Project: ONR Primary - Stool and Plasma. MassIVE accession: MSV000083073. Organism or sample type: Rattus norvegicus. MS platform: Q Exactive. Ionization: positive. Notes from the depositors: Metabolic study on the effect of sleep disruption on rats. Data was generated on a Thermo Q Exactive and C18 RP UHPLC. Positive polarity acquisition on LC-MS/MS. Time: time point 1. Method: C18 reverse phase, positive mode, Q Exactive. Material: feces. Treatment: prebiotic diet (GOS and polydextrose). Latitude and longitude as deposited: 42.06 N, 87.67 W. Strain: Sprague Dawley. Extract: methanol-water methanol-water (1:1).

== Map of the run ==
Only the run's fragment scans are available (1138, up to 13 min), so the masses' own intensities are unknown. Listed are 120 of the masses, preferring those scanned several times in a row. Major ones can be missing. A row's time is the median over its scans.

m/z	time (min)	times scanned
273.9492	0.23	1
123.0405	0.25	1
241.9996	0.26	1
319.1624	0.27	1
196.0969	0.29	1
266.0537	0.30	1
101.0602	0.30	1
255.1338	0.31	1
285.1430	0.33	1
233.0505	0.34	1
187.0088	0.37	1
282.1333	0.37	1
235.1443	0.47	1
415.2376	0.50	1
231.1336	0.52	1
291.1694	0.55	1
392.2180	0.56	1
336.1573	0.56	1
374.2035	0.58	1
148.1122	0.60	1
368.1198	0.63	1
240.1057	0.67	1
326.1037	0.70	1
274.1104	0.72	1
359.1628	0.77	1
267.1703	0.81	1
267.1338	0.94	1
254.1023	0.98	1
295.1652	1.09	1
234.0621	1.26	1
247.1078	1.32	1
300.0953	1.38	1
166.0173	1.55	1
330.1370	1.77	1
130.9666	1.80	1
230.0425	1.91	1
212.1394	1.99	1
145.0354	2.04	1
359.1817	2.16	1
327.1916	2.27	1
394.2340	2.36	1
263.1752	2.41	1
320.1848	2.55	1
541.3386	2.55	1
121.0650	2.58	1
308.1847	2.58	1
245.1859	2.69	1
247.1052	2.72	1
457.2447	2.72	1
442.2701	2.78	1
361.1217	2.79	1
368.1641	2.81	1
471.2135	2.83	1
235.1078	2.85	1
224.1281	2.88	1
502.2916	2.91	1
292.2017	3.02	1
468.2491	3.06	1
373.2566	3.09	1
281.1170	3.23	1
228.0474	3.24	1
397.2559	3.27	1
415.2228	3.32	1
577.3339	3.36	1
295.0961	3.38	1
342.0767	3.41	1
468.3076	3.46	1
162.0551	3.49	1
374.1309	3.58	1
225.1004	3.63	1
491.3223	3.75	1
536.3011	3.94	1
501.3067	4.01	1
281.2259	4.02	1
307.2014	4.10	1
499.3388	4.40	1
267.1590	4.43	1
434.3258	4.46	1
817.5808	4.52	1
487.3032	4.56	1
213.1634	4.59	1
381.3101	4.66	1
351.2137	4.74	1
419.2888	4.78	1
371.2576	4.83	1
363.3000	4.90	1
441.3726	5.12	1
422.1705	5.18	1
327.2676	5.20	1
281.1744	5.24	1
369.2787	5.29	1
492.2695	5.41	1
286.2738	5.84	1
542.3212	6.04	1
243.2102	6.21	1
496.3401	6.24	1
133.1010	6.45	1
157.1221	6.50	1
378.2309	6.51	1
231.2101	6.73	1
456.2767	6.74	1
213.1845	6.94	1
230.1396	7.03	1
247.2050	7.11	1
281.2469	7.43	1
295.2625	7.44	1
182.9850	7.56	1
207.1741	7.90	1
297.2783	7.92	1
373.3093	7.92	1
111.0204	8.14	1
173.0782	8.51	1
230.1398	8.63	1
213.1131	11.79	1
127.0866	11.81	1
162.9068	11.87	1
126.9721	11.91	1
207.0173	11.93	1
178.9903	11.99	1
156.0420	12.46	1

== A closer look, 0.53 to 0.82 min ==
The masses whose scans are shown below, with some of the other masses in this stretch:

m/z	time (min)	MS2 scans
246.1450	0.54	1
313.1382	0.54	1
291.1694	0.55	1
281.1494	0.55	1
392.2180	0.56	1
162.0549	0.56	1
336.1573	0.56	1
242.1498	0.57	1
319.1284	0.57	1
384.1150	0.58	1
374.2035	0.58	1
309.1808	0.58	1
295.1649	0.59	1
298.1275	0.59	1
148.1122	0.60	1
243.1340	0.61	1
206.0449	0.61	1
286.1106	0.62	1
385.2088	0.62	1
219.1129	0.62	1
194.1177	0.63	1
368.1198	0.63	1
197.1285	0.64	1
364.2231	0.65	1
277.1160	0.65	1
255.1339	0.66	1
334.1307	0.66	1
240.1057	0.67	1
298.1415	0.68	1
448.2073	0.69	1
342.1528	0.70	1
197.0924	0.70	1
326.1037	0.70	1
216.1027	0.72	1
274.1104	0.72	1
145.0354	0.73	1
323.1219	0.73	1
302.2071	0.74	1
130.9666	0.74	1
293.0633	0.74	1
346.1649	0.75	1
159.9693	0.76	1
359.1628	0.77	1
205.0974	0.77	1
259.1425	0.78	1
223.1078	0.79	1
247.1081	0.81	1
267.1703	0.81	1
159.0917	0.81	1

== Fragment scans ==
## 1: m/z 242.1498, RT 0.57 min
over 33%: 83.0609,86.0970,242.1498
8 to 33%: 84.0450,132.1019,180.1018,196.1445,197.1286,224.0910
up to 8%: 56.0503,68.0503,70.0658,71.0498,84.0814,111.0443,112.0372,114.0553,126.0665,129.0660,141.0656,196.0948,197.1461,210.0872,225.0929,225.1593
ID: Ion formula C11H20N3O3+; adduct and structure open. Likely class: Carboxylic acids and derivatives.
Ranked candidates:
  Gln-Leu, CC(C)CC(NC(=O)C(N)CCC(N)=O)C(=O)O as [M+H-H2O]+: 0.08
  CC(C)CC1NC(=O)C(CCC(N)=O)NC1=O as [M+H]+: 0.06
  Gln-Ile, CCC(C)C(NC(=O)C(N)CCC(N)=O)C(=O)O as [M+H-H2O]+: 0.03
  other: 0.83
Assigned peaks:
  70.0658 C4H8N+
  83.0609 C4H7N2+
  84.0450 C4H6NO+
  84.0814 C5H10N+
  86.0970 C5H12N+
  114.0553 C5H8NO2+
  129.0660 C5H9N2O2+
  132.1019 C6H14NO2+
  180.1018 C10H14NO2+ (loss of CH6N2O)
  196.1445 C10H18N3O+ (loss of CH2O2)
  197.1286 C10H17N2O2+ (loss of CH3NO)
  242.1498 C11H20N3O3+ (precursor)

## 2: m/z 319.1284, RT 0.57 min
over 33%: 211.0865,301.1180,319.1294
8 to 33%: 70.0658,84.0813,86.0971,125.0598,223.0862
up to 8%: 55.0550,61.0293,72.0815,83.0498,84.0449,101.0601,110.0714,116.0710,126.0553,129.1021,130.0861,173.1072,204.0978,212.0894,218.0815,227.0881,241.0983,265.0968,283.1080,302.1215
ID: Ion C16H19N2O5+, likely [M+H]+ of C16H18N2O5; structure open.
Ranked candidates for C16H18N2O5 [M+H]+:
  1-(9H-pyrido[3,4-b]indol-1-yl)pentane-1,2,3,4,5-pentol, OCC(O)C(O)C(O)C(O)c1nccc2c1[nH]c1ccccc12 (in silico): 0.11
  OCc1cc2c([nH]c3ccccc32)c(C(O)C(O)C(O)CO)n1: 0.06
  1-(1H-perimidin-2-yl)pentane-1,2,3,4,5-pentol, OCC(O)C(O)C(O)C(O)C1=Nc2cccc3cccc(c23)N1: 0.04
  other: 0.79
Assigned peaks:
  70.0658 C4H8N+
  72.0815 C4H10N+
  84.0813 C5H10N+
  86.0971 C5H12N+
  101.0601 C5H9O2+
  116.0710 C5H10NO2+
  125.0598 C7H9O2+
  211.0865 C13H11N2O+
  218.0815 C12H12NO3+
  223.0862 C14H11N2O+
  241.0983 C14H13N2O2+ (loss of C2H6O3)
  301.1180 C16H17N2O4+ (loss of H2O)
  319.1294 C16H19N2O5+ (precursor)

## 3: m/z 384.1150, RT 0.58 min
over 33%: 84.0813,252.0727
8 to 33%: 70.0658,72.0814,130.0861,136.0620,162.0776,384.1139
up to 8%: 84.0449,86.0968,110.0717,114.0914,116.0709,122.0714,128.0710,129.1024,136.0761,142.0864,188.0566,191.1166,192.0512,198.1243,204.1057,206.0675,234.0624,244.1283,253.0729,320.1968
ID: S-N6-succinyladenosine, O=C(O)CC(Nc1ncnc2c1ncn2C1OC(CO)C(O)C1O)C(=O)O; C14H17N5O8, [M+H]+. No standard was run. Likely class: Purine nucleosides.
Ranked candidates for C14H17N5O8 [M+H]+:
  S-N6-succinyladenosine, O=C(O)CC(Nc1ncnc2c1ncn2C1OC(CO)C(O)C1O)C(=O)O: 0.91
  other: 0.09
Assigned peaks:
  70.0658 C4H8N+
  72.0814 C4H10N+
  84.0813 C5H10N+
  86.0968 C5H12N+
  110.0717 C5H8N3+
  114.0914 C6H12NO+
  116.0709 C5H10NO2+
  128.0710 C6H10NO2+
  130.0861 C6H12NO2+
  136.0620 C5H6N5+ protonated adenine
  162.0776 C7H8N5+
  206.0675 C8H8N5O2+
  252.0727 C9H10N5O4+
  384.1139 C14H18N5O8+ (precursor)

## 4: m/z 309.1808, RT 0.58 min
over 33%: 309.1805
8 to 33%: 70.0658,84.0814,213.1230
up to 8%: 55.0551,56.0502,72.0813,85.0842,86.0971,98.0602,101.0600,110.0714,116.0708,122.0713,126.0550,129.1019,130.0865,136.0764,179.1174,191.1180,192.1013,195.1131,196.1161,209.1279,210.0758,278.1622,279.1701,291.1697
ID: Ion formula C16H25N2O4+; adduct and structure open.
Assigned peaks:
  55.0551 C4H7+
  56.0502 C3H6N+
  70.0658 C4H8N+
  72.0813 C4H10N+
  84.0814 C5H10N+
  86.0971 C5H12N+
  98.0602 C5H8NO+
  101.0600 C5H9O2+
  116.0708 C5H10NO2+
  126.0550 C6H8NO2+
  129.1019 C6H13N2O+
  130.0865 C6H12NO2+
  136.0764 C8H10NO+
  179.1174 C10H15N2O+
  191.1180 C11H15N2O+
  192.1013 C11H14NO2+
  195.1131 C10H15N2O2+
  209.1279 C11H17N2O2+
  210.0758 C10H12NO4+ (loss of C6H13N)
  213.1230 C10H17N2O3+ (loss of C6H8O)
  279.1701 C15H23N2O3+ (loss of CH2O)
  291.1697 C16H23N2O3+ (loss of H2O)
  309.1805 C16H25N2O4+ (precursor)

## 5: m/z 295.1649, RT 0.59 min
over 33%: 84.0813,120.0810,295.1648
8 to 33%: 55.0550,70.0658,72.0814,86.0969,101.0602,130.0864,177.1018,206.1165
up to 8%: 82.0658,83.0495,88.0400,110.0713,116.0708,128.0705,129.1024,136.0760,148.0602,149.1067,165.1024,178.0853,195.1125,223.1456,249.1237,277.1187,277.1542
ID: Ion formula C15H23N2O4+; adduct and structure open.
Ranked candidates for C15H22N2O4 [M+H]+:
  NCCCCC(NC(Cc1ccccc1)C(=O)O)C(=O)O: 0.11
  other: 0.89
Assigned peaks:
  55.0550 C4H7+
  70.0658 C4H8N+
  72.0814 C4H10N+
  82.0658 C5H8N+
  83.0495 C5H7O+
  84.0813 C5H10N+
  86.0969 C5H12N+
  88.0400 C3H6NO2+
  101.0602 C5H9O2+
  116.0708 C5H10NO2+
  120.0810 C8H10N+
  128.0705 C6H10NO2+
  129.1024 C6H13N2O+
  130.0864 C6H12NO2+
  136.0760 C8H10NO+
  148.0602 C5H10NO4+
  149.1067 C9H13N2+
  165.1024 C9H13N2O+
  177.1018 C10H13N2O+
  195.1125 C10H15N2O2+
  223.1456 C12H19N2O2+ (loss of C3H4O2)
  249.1237 C13H17N2O3+ (loss of C2H6O)
  277.1542 C15H21N2O3+ (loss of H2O)
  295.1648 C15H23N2O4+ (precursor)

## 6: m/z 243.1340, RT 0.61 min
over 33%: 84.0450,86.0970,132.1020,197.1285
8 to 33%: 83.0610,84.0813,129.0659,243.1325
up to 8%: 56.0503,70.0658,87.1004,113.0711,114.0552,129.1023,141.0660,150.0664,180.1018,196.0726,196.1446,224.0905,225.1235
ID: Ion formula C11H19N2O4+; adduct and structure open. Likely class: Carboxylic acids and derivatives.
Assigned peaks:
  70.0658 C4H8N+
  83.0610 C4H7N2+
  84.0450 C4H6NO+
  84.0813 C5H10N+
  86.0970 C5H12N+
  129.0659 C5H9N2O2+
  132.1020 C6H14NO2+
  141.0660 C6H9N2O2+
  180.1018 C10H14NO2+ (loss of CH5NO2)
  197.1285 C10H17N2O2+ (loss of CH2O2)
  243.1325 C11H19N2O4+ (precursor)

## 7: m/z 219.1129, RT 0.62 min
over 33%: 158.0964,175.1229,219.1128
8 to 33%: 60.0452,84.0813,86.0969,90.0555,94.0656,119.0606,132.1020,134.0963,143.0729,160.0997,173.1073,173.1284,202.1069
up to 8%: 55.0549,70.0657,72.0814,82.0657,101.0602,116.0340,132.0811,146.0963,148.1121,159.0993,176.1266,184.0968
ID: Ion C12H15N2O2+, likely [M+H]+ of C12H14N2O2; structure open.
Assigned peaks:
  60.0452 C2H6NO+
  72.0814 C4H10N+
  84.0813 C5H10N+
  90.0555 C3H8NO2+
  94.0656 C6H8N+
  101.0602 C5H9O2+
  119.0606 C7H7N2+
  132.0811 C9H10N+ (loss of C3H5NO2)
  134.0963 C9H12N+ (loss of C3H3NO2)
  143.0729 C10H9N+•
  146.0963 C10H12N+ (loss of C2H3NO2)
  158.0964 C11H12N+ (loss of CH3NO2)
  173.1073 C11H13N2+ (loss of CH2O2)
  175.1229 C11H15N2+ (loss of CO2)
  219.1128 C12H15N2O2+ (precursor)

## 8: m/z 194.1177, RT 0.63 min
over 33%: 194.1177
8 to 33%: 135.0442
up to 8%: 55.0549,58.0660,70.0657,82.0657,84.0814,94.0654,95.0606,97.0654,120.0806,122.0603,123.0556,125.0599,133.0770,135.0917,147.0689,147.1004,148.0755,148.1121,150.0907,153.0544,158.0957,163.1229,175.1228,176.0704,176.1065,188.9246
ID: Ion C11H16NO2+, likely [M+H]+ of C11H15NO2; structure open.
Assigned peaks:
  55.0549 C4H7+
  58.0660 C3H8N+
  70.0657 C4H8N+
  84.0814 C5H10N+
  94.0654 C6H8N+
  97.0654 C6H9O+ (loss of C5H7NO)
  120.0806 C8H10N+ (loss of C3H6O2)
  122.0603 C7H8NO+ (loss of C4H8O)
  125.0599 C7H9O2+ (loss of C4H7N)
  135.0442 C8H7O2+ (loss of C3H9N)
  148.0755 C9H10NO+ (loss of C2H6O)
  148.1121 C10H14N+ (loss of CH2O2)
  150.0907 C9H12NO+ (loss of C2H4O)
  176.1065 C11H14NO+ (loss of H2O)
  194.1177 C11H16NO2+ (precursor)

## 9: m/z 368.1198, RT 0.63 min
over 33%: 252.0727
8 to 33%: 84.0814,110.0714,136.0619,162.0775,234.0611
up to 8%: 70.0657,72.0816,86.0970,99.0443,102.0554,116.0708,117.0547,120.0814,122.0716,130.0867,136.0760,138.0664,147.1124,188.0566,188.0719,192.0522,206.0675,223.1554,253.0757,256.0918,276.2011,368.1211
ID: Ion C14H18N5O7+, likely [M+H]+ of C14H17N5O7; structure open. Likely class: Purine nucleosides.
Ranked candidates for C14H17N5O7 [M+H]+:
  O=C(O)CC(Nc1ncnc2c1ncn2C1CC(O)C(CO)O1)C(=O)O (in silico): 0.22
  other: 0.78
Assigned peaks:
  70.0657 C4H8N+
  84.0814 C5H10N+
  86.0970 C5H12N+
  110.0714 C5H8N3+
  117.0547 C5H9O3+
  130.0867 C6H12NO2+
  136.0619 C5H6N5+
  162.0775 C7H8N5+
  188.0566 C8H6N5O+
  192.0522 C7H6N5O2+
  206.0675 C8H8N5O2+
  234.0611 C8H12NO7+
  252.0727 C9H10N5O4+
  368.1211 C14H18N5O7+ (precursor)

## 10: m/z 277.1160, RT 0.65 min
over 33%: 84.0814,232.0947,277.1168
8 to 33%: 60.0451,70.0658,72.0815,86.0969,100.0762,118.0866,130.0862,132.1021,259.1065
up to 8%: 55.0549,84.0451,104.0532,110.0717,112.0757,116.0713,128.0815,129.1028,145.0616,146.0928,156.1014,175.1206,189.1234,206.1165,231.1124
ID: Ion C12H18N2NaO4+, likely [M+Na]+ of C12H18N2O4; structure open. Likely class: Carboxylic acids and derivatives. A better scan would help confirm this.
Assigned peaks:
  55.0549 C4H7+
  60.0451 C2H6NO+
  70.0658 C4H8N+
  72.0815 C4H10N+
  84.0451 C4H6NO+
  84.0814 C5H10N+
  86.0969 C5H12N+
  100.0762 C5H10NO+
  112.0757 C6H10NO+
  116.0713 C5H10NO2+
  118.0866 C5H12NO2+
  129.1028 C6H13N2O+
  130.0862 C6H12NO2+
  132.1021 C6H14NO2+
  145.0616 C5H9N2O3+
  156.1014 C8H14NO2+
  175.1206 C9H16N2Na+
  189.1234 C8H17N2O3+ (loss of C4HNaO)
  206.1165 C10H17NNaO2+ (loss of C2HNO2)
  232.0947 C11H15NNaO3+ (loss of CH3NO)
  259.1065 C12H16N2NaO3+ (loss of H2O)
  277.1168 C12H18N2NaO4+ (precursor)

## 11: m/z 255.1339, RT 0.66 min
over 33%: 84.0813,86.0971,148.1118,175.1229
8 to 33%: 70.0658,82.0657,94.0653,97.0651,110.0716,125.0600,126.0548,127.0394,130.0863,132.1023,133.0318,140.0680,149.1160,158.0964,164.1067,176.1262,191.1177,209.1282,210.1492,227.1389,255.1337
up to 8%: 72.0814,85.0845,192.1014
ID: Elutes with scan 10, and the two masses fit one molecule, C12H18N2O4, as [M+Na]+ there and [M+H]+ here. That would make the ion C12H19N2O4+.
Assigned peaks:
  70.0658 C4H8N+
  72.0814 C4H10N+
  82.0657 C5H8N+
  84.0813 C5H10N+
  86.0971 C5H12N+
  94.0653 C6H8N+
  97.0651 C6H9O+
  125.0600 C7H9O2+
  126.0548 C6H8NO2+
  127.0394 C6H7O3+
  130.0863 C6H12NO2+
  132.1023 C6H14NO2+
  148.1118 C10H14N+
  158.0964 C11H12N+
  164.1067 C10H14NO+ (loss of C2H5NO3)
  175.1229 C11H15N2+ (loss of CH4O4)
  191.1177 C11H15N2O+ (loss of CH2O2 + H2O)
  192.1014 C11H14NO2+ (loss of CH5NO2)
  209.1282 C11H17N2O2+ (loss of CH2O2)
  227.1389 C11H19N2O3+ (loss of CO)
  255.1337 C12H19N2O4+ (precursor)

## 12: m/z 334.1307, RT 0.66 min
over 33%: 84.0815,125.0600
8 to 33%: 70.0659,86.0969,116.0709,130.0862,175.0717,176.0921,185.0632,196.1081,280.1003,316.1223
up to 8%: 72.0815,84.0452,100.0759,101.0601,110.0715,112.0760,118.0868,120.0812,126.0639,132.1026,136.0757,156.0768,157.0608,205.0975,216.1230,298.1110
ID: Neutral losses: H2O to 316.1223, 3 H2O to 280.1003. Small ions: 156.0768 C6H10N3O2+, 132.1026 C6H14NO2+, 125.0600 C7H9O2+, 120.0812 C8H10N+, 118.0868 C5H12NO2+, 116.0709 C5H10NO2+, 112.0760 C6H10NO+, 110.0715 C5H8N3+, 101.0601 C5H9O2+, 100.0759 C5H10NO+, 86.0969 C5H12N+, 84.0815 C5H10N+, 84.0452 C4H6NO+, 72.0815 C4H10N+, 70.0659 C4H8N+. Possible markers: 86.0969 (leucine or isoleucine immonium), 84.0815 (lysine or pipecolate immonium), 70.0659 (proline immonium).

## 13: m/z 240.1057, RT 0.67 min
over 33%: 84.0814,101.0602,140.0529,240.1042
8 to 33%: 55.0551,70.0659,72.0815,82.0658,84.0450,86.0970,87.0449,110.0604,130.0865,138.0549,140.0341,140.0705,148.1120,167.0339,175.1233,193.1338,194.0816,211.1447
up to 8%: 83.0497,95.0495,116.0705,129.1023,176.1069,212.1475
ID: Small ions: 148.1120 C10H14N+, 130.0865 C6H12NO2+, 116.0705 C5H10NO2+, 110.0604 C6H8NO+, 101.0602 C5H9O2+, 95.0495 C6H7O+, 87.0449 C4H7O2+, 86.0970 C5H12N+, 84.0814 C5H10N+, 84.0450 C4H6NO+, 83.0497 C5H7O+, 82.0658 C5H8N+, 72.0815 C4H10N+, 70.0659 C4H8N+, 55.0551 C4H7+. Possible markers: 86.0970 (leucine or isoleucine immonium), 84.0814 (lysine or pipecolate immonium), 84.0450 (glutamate or glutamine fragment). Formula candidates: C12H18NO2S+ 0.37.

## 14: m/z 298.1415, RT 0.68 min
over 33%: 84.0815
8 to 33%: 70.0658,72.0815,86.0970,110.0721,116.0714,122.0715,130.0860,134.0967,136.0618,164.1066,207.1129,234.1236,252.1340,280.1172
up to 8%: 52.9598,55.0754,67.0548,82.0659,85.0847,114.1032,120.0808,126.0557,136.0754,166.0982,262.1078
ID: Small ions: 134.0967 C9H12N+, 122.0715 C6H8N3+, 120.0808 C8H10N+, 116.0714 C5H10NO2+, 86.0970 C5H12N+, 84.0815 C5H10N+, 82.0659 C5H8N+, 72.0815 C4H10N+, 70.0658 C4H8N+. Possible markers: 86.0970 (leucine or isoleucine immonium), 84.0815 (lysine or pipecolate immonium), 70.0658 (proline immonium).

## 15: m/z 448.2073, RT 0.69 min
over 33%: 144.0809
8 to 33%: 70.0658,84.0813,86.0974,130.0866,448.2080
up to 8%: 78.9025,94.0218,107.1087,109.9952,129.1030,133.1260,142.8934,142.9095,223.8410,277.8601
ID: Small ions: 144.0809 C10H10N+, 130.0866 C6H12NO2+, 129.1030 C6H13N2O+, 84.0813 C5H10N+, 70.0658 C4H8N+. Possible markers: 84.0813 (lysine or pipecolate immonium), 70.0658 (proline immonium). Formula candidates: C22H30N3O7+ 0.24.

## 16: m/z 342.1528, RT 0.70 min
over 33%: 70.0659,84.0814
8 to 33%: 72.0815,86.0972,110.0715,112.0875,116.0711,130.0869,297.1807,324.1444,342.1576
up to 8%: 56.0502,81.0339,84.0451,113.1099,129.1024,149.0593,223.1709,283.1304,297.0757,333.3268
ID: Neutral losses: H2O to 324.1444. Small ions: 130.0869 C6H12NO2+, 129.1024 C6H13N2O+, 116.0711 C5H10NO2+, 110.0715 C5H8N3+, 86.0972 C5H12N+, 84.0814 C5H10N+, 84.0451 C4H6NO+, 81.0339 C5H5O+, 72.0815 C4H10N+, 70.0659 C4H8N+, 56.0502 C3H6N+. Possible markers: 84.0814 (lysine or pipecolate immonium), 70.0659 (proline immonium).

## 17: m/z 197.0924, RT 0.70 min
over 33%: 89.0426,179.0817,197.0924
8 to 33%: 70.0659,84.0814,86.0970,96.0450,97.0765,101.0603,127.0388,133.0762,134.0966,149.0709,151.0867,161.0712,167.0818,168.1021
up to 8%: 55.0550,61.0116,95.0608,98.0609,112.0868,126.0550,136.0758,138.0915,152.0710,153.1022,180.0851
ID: Best ion formula, uncertain: C9H13N2O3+.
Assigned peaks:
  55.0550 C4H7+
  70.0659 C4H8N+
  84.0814 C5H10N+
  95.0608 C5H7N2+
  96.0450 C5H6NO+
  97.0765 C5H9N2+
  98.0609 C5H8NO+ (loss of C4H5NO2)
  101.0603 C5H9O2+ (loss of C4H4N2O)
  126.0550 C6H8NO2+ (loss of C3H5NO)
  127.0388 C6H7O3+ (loss of C3H6N2)
  133.0762 C8H9N2+ (loss of CH2O2 + H2O)
  136.0758 C8H10NO+ (loss of CH3NO2)
  138.0915 C8H12NO+ (loss of CHNO2)
  149.0709 C8H9N2O+ (loss of CH4O2)
  151.0867 C8H11N2O+ (loss of CH2O2)
  152.0710 C8H10NO2+ (loss of CH3NO)
  153.1022 C8H13N2O+ (loss of CO2)
  161.0712 C9H9N2O+ (loss of 2 H2O)
  167.0818 C8H11N2O2+ (loss of CH2O)
  179.0817 C9H11N2O2+ (loss of H2O)
  197.0924 C9H13N2O3+ (precursor)

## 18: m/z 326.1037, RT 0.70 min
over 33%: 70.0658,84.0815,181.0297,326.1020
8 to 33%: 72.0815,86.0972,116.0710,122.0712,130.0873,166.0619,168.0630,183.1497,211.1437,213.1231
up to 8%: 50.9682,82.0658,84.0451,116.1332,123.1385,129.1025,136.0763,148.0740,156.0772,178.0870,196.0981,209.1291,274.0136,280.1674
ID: Small ions: 156.0772 C6H10N3O2+, 136.0763 C8H10NO+, 130.0873 C6H12NO2+, 129.1025 C6H13N2O+, 122.0712 C6H8N3+, 116.0710 C5H10NO2+, 86.0972 C5H12N+, 84.0815 C5H10N+, 84.0451 C4H6NO+, 82.0658 C5H8N+, 72.0815 C4H10N+, 70.0658 C4H8N+. Possible markers: 86.0972 (leucine or isoleucine immonium), 84.0815 (lysine or pipecolate immonium), 70.0658 (proline immonium).

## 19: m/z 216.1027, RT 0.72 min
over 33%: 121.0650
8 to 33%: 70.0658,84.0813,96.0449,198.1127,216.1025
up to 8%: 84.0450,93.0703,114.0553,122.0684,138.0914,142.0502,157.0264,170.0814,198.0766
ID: Ion formula C13H14NO2+; adduct and structure open.
Assigned peaks:
  70.0658 C4H8N+
  84.0813 C5H10N+
  96.0449 C5H6NO+
  114.0553 C5H8NO2+
  121.0650 C8H9O+ (loss of C5H5NO)
  216.1025 C13H14NO2+ (precursor)

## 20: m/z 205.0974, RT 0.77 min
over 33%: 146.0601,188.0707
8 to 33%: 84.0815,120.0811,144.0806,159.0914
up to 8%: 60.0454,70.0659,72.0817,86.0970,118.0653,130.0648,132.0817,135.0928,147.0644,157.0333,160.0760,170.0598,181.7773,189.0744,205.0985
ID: Level 2: Tryptophan | C11H12N2O2 | [M+H]+ | NC(Cc1c[nH]c2ccccc12)C(=O)O Alternative with the same formula: O=C(O)CNCc1c[nH]c2ccccc12.
Assigned peaks:
  118.0653 C8H8N+ (loss of C3H5NO2)
  130.0648 C9H8N+ (loss of C2H5NO2)
  132.0817 C9H10N+ (loss of C2H3NO2)
  144.0806 C10H10N+ (loss of CH3NO2)
  146.0601 C9H8NO+ (loss of C2H5NO)
  159.0914 C10H11N2+ (loss of CH2O2)
  160.0760 C10H10NO+ (loss of CH3NO)
  170.0598 C11H8NO+ (loss of H2O + NH3)
  188.0707 C11H10NO2+ (loss of NH3)
  205.0985 C11H13N2O2+ (precursor)

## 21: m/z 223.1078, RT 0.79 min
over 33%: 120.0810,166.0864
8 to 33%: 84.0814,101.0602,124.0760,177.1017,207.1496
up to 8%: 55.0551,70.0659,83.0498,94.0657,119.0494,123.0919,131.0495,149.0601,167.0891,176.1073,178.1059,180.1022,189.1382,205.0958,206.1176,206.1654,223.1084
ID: C11H14N2O3, [M+H]+: Glycyl-L-phenylalanine or an isomer (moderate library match). NCC(=O)NC(Cc1ccccc1)C(=O)O. (Organic acids and derivatives > Carboxylic acids and derivatives).
Assigned peaks:
  55.0551 C4H7+
  70.0659 C4H8N+
  84.0814 C5H10N+
  101.0602 C5H9O2+
  119.0494 C8H7O+
  120.0810 C8H10N+
  131.0495 C9H7O+ (loss of C2H8N2O2)
  149.0601 C9H9O2+ (loss of C2H6N2O)
  166.0864 C9H12NO2+ (loss of C2H3NO)
  177.1017 C10H13N2O+ (loss of CH2O2)
  223.1084 C11H15N2O3+ (precursor)

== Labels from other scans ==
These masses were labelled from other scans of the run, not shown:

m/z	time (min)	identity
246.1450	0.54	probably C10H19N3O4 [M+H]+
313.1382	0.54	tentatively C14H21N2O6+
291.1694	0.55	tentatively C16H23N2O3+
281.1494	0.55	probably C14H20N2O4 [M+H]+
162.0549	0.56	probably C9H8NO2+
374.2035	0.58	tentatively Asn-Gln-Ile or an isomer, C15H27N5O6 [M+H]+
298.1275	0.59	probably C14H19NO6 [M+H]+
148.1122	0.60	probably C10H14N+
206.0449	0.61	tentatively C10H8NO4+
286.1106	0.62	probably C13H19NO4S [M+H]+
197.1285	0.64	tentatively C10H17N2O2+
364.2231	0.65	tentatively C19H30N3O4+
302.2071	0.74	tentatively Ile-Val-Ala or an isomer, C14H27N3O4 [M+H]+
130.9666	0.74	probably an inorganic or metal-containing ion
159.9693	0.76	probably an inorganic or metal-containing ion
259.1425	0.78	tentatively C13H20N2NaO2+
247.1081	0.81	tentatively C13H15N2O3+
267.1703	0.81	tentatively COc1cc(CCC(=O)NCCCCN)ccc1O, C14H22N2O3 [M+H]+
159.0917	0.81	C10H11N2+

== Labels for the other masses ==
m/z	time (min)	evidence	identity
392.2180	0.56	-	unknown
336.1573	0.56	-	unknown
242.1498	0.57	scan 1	C11H20N3O3+
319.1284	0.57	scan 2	probably C16H18N2O5 [M+H]+
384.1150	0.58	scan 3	S-N6-succinyladenosine, C14H17N5O8 [M+H]+
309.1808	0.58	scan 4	C16H25N2O4+
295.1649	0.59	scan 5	C15H23N2O4+
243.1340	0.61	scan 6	C11H19N2O4+
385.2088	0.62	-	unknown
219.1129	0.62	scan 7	probably C12H14N2O2 [M+H]+
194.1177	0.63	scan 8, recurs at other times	probably C11H15NO2 [M+H]+ (perhaps background, or a peak's tail)
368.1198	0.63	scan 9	probably C14H17N5O7 [M+H]+
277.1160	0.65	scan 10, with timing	probably [M+Na]+ of the molecule that gives 255.1339 (C12H18N2O4)
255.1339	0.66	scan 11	probably C12H18N2O4 [M+H]+
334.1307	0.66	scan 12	unknown
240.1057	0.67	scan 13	unknown
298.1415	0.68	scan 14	unknown
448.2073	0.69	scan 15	unknown
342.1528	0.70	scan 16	unknown
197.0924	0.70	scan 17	tentatively C9H13N2O3+
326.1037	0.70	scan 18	unknown
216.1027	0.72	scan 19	C13H14NO2+
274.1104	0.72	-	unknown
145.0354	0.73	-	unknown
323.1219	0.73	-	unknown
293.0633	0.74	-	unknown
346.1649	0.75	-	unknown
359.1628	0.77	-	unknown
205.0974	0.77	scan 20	putatively Tryptophan or an isomer, C11H12N2O2 [M+H]+
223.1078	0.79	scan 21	tentatively Glycyl-L-phenylalanine or an isomer, C11H14N2O3 [M+H]+

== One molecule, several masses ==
- At 0.66 min, 2 masses probably come from one molecule, C12H18N2O4: 255.1339 [M+H]+ and 277.1160 [M+Na]+.